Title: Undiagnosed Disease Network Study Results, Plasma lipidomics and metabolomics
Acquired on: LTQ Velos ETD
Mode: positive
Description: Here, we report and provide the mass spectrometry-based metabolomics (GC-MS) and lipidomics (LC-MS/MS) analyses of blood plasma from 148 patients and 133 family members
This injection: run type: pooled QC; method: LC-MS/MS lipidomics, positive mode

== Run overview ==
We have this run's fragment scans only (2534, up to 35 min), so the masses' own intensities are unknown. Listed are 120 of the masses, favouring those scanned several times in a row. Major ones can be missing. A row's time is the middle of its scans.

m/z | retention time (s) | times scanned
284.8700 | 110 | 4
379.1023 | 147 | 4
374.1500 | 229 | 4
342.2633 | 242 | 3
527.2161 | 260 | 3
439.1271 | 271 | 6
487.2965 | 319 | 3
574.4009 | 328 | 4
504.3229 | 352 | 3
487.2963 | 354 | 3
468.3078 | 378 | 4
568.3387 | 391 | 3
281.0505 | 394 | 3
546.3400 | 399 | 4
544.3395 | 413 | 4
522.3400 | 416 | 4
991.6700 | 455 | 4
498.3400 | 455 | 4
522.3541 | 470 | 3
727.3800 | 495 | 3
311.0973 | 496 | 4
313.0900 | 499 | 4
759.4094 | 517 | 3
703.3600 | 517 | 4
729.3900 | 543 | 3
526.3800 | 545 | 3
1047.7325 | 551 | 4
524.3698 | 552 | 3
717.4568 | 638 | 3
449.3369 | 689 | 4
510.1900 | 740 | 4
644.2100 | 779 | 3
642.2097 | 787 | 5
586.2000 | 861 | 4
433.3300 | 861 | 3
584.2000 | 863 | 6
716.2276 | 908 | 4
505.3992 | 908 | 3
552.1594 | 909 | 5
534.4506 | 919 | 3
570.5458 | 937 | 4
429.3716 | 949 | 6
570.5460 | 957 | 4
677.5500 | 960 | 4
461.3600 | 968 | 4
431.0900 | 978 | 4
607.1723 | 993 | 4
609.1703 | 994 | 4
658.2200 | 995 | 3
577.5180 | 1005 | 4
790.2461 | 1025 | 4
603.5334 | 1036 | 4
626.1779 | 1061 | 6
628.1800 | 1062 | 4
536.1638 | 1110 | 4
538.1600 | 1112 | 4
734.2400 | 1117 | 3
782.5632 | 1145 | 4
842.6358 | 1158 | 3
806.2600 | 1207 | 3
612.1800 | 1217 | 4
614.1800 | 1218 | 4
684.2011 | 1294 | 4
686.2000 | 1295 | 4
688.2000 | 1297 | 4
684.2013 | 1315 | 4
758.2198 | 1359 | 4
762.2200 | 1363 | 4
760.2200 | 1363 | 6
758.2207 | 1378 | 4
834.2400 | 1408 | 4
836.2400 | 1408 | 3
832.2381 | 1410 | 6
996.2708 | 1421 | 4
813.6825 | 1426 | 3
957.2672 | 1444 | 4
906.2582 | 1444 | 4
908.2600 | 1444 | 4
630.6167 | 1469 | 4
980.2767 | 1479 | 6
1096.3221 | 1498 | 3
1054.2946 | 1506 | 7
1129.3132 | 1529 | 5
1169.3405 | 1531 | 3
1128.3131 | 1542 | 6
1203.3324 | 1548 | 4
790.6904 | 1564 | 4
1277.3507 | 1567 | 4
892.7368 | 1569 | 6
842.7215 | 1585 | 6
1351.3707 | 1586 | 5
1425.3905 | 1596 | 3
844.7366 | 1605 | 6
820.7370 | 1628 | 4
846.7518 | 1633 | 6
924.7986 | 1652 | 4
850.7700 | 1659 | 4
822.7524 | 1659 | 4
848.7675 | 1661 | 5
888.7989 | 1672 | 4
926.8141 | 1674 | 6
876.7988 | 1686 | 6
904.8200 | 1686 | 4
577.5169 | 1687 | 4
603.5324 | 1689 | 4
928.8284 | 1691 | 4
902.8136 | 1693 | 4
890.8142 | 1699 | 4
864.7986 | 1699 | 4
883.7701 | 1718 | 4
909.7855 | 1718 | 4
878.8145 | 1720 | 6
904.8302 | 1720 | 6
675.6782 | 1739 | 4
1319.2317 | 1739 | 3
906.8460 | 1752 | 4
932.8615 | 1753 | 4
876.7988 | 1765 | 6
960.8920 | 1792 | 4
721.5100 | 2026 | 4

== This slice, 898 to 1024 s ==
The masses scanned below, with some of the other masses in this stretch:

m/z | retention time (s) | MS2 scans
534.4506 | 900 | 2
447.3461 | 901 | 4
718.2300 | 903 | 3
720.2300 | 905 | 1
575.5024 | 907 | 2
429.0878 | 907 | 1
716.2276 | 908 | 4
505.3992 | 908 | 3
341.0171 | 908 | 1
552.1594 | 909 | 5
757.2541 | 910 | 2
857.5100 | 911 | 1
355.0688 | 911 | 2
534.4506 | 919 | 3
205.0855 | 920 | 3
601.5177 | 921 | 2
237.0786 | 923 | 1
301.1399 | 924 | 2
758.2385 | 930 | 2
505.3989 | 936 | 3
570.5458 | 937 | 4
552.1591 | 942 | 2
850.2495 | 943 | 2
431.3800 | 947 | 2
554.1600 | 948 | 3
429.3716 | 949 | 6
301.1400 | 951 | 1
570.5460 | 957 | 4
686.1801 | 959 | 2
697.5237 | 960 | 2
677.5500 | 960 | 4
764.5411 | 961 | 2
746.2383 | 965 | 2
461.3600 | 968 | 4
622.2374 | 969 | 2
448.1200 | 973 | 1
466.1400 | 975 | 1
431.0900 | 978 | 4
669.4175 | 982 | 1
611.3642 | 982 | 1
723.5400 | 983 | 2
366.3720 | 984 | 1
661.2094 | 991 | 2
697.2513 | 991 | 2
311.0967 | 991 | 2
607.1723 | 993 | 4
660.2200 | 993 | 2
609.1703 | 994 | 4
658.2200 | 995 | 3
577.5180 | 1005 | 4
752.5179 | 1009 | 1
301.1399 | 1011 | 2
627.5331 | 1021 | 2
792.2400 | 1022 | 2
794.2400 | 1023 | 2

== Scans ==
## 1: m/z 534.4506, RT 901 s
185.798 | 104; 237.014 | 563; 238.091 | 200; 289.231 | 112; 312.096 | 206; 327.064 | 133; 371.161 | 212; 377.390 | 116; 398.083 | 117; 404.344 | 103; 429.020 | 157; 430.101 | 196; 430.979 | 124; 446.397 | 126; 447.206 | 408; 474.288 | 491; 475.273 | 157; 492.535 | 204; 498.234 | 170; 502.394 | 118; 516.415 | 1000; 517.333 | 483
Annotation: Best ion formula, uncertain: C33H60NO4+. Much of the strong signal is not assigned to this ion.

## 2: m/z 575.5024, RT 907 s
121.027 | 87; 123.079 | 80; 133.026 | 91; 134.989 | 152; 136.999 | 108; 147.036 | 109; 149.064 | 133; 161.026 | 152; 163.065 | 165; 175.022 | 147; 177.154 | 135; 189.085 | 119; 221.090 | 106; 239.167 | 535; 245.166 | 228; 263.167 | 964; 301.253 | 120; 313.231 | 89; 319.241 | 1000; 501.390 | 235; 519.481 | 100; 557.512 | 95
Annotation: The ion is C37H67O4+. This scan alone may not settle the call. Much of the strong signal is not assigned to this ion.

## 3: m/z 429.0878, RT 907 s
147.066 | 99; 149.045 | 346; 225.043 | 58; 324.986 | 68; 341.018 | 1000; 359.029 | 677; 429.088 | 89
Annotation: Likely siloxane background ion. (p = 0.95)

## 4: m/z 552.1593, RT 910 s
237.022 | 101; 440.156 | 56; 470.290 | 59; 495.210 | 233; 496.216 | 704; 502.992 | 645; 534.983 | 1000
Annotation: Likely siloxane background ion. This scan alone may not settle the call. (p = 0.93)

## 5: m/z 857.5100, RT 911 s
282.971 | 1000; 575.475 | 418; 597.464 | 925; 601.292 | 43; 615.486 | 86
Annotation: Probably PI 34:2, C43H79O13P, as [M+Na]+. This scan alone may not settle the call. (p = 0.73).
Assigned peaks:
  615.486: C37H69NaO3P+

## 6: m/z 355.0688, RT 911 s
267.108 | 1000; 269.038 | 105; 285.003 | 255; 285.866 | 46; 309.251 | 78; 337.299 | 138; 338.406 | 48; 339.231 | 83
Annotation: Likely siloxane background ion. This scan alone may not settle the call. (p = 0.93)

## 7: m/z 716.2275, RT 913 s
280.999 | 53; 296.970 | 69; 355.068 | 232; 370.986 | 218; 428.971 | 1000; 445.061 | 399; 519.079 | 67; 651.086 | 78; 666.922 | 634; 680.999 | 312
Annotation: Likely siloxane background ion. This scan alone may not settle the call. (p = 0.93)

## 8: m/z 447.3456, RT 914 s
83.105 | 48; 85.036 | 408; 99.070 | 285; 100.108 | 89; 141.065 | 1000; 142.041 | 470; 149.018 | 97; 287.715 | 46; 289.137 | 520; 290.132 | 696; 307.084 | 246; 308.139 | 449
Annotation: Best ion formula, uncertain: C28H47O4+. This scan alone may not settle the call. Much of the strong signal is not assigned to this ion.

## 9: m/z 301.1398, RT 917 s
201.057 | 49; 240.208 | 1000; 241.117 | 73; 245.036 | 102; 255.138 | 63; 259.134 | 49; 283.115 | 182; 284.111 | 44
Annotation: The ion is C16H22NaO4+. This ion alone may not settle the call.

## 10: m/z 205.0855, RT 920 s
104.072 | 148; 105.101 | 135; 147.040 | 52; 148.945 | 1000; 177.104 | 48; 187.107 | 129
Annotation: Best ion formula, uncertain: C12H13O3+. This scan alone may not settle the call. Much of the strong signal is not assigned to this ion.

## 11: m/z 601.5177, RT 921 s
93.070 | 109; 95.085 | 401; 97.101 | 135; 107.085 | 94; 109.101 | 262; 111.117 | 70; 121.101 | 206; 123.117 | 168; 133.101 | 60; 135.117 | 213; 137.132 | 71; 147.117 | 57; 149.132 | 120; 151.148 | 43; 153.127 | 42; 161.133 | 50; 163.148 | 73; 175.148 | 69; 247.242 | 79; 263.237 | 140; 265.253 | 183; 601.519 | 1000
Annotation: C39H69O4+; most likely C39H70O5 as [M+H-H2O]+. No structure assigned. (p = 0.84).
Assigned peaks:
  93.070: C7H9+
  95.085: C7H11+
  97.101: C7H13+
  107.085: C8H11+
  109.101: C8H13+
  111.117: C8H15+
  121.101: C9H13+
  123.117: C9H15+
  133.101: C10H13+
  135.117: C10H15+
  137.132: C10H17+
  147.117: C11H15+
  149.132: C11H17+
  151.148: C11H19+
  153.127: C10H17O+
  161.133: C12H17+
  163.148: C12H19+
  175.148: C13H19+
  247.242: C18H31+
  263.237: C18H31O+
  265.253: C18H33O+
  601.519: C39H69O4+ precursor

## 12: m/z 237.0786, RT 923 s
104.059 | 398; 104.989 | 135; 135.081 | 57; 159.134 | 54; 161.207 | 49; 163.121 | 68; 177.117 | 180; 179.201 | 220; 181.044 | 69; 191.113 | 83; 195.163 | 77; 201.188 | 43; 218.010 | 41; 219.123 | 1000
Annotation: Best ion formula, uncertain: C12H14ClN2O+. This scan alone may not settle the call. Much of the strong signal is not assigned to this ion.

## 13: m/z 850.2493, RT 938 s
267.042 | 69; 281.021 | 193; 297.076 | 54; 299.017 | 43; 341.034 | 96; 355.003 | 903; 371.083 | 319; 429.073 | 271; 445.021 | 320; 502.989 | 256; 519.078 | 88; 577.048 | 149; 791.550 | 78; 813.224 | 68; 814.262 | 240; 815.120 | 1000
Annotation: Likely siloxane background ion. This scan alone may not settle the call. (p = 0.93)

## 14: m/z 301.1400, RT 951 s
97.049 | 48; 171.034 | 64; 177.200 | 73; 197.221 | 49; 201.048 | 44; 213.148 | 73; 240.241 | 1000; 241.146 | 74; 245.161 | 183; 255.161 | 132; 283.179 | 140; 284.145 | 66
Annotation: Best ion formula, uncertain: C16H22NaO4+.

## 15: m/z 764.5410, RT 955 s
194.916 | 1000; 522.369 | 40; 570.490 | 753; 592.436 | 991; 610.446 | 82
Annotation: Best ion formula, uncertain: C40H79NO10P+. This scan alone may not settle the call.

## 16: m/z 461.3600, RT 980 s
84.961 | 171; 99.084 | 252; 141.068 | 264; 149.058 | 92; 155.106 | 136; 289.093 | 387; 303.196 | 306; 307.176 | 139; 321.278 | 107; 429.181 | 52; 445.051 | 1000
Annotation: Best ion formula, uncertain: C29H49O4+. This scan alone may not settle the call. Much of the strong signal is not assigned to this ion.

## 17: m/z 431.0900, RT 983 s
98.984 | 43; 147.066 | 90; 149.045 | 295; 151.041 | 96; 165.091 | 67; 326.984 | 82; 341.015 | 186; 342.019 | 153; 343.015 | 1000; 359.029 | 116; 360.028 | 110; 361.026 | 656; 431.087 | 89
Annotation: Likely inorganic or metal-containing ion. This scan alone may not settle the call. (p = 0.76)

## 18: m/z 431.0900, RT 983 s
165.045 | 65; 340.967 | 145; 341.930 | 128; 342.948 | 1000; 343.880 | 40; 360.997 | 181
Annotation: Likely inorganic or metal-containing ion. This scan alone may not settle the call. (p = 0.78)

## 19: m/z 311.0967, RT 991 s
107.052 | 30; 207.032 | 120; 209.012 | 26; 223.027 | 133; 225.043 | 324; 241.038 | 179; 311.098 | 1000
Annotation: Likely siloxane background ion. (p = 0.95)

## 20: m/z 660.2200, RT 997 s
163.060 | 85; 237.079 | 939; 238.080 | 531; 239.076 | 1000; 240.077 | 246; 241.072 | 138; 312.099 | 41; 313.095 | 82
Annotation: Ranked ion formulas (unconfirmed): C31H38N3O11S+ 0.09.

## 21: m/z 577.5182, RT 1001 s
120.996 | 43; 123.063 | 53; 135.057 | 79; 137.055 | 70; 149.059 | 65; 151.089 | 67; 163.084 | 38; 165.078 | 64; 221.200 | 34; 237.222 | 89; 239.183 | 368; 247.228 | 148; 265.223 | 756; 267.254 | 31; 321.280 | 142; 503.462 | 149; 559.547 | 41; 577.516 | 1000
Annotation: The ion is C37H69O4+. This scan alone may not settle the call.

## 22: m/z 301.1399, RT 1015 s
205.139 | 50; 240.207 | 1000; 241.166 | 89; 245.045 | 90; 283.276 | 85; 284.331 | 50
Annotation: Best ion formula, uncertain: C16H22NaO4+. This ion alone may not settle the call.

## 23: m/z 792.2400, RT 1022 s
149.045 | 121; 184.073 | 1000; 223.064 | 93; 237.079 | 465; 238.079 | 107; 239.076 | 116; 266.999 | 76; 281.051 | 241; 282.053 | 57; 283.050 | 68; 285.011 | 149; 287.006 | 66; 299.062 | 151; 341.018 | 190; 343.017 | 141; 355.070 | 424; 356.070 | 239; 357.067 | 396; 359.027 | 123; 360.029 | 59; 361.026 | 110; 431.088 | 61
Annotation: By mass alone: 149.045 C5H9O5+.

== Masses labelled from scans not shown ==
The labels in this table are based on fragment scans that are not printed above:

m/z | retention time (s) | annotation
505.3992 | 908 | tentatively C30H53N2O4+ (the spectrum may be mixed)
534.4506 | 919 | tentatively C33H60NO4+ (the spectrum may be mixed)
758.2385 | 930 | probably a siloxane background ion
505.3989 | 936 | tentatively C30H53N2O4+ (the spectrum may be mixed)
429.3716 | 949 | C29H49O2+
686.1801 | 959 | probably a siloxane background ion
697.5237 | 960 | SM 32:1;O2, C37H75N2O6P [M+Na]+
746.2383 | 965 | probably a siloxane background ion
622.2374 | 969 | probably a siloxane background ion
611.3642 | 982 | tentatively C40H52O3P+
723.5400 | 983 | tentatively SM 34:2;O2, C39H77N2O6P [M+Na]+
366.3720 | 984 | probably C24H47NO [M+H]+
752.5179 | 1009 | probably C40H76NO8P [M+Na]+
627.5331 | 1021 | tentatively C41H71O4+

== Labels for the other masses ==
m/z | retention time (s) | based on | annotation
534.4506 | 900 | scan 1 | tentatively C33H60NO4+ (the spectrum may be mixed)
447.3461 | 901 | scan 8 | tentatively C28H47O4+ (the spectrum may be mixed)
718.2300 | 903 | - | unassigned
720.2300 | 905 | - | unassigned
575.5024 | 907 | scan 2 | probably C37H67O4+ (the spectrum may be mixed)
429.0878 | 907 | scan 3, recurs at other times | probably a siloxane background ion (perhaps background, or a peak's tail)
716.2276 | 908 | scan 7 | probably a siloxane background ion
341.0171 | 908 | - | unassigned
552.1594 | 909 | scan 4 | probably a siloxane background ion
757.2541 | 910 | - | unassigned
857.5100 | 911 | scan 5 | likely PI 34:2, C43H79O13P [M+Na]+
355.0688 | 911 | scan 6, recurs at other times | probably a siloxane background ion (perhaps background, or a peak's tail)
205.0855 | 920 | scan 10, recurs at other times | tentatively C12H13O3+ (the spectrum may be mixed) (perhaps background, or a peak's tail)
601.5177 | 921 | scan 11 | probably C39H70O5 [M+H-H2O]+
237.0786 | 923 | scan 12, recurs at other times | tentatively C12H14ClN2O+ (the spectrum may be mixed) (perhaps background, or a peak's tail)
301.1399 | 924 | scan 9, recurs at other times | probably C16H22NaO4+ (perhaps background, or a peak's tail)
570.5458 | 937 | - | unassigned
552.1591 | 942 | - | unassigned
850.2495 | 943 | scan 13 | probably a siloxane background ion
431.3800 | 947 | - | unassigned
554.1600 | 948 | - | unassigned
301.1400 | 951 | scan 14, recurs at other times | tentatively C16H22NaO4+ (perhaps background, or a peak's tail)
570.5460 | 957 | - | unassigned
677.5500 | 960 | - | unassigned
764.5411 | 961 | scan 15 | tentatively C40H79NO10P+
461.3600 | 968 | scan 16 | tentatively C29H49O4+ (the spectrum may be mixed)
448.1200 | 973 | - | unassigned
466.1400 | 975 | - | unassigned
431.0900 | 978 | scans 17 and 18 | probably an inorganic or metal-containing ion
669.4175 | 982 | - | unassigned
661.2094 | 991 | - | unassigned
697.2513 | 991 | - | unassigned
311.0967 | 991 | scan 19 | probably a siloxane background ion
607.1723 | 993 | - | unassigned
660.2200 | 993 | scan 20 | unassigned
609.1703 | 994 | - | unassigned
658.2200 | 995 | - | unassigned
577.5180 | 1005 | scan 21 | probably C37H69O4+
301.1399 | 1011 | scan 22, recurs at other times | tentatively C16H22NaO4+ (perhaps background, or a peak's tail)
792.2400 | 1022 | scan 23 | unassigned
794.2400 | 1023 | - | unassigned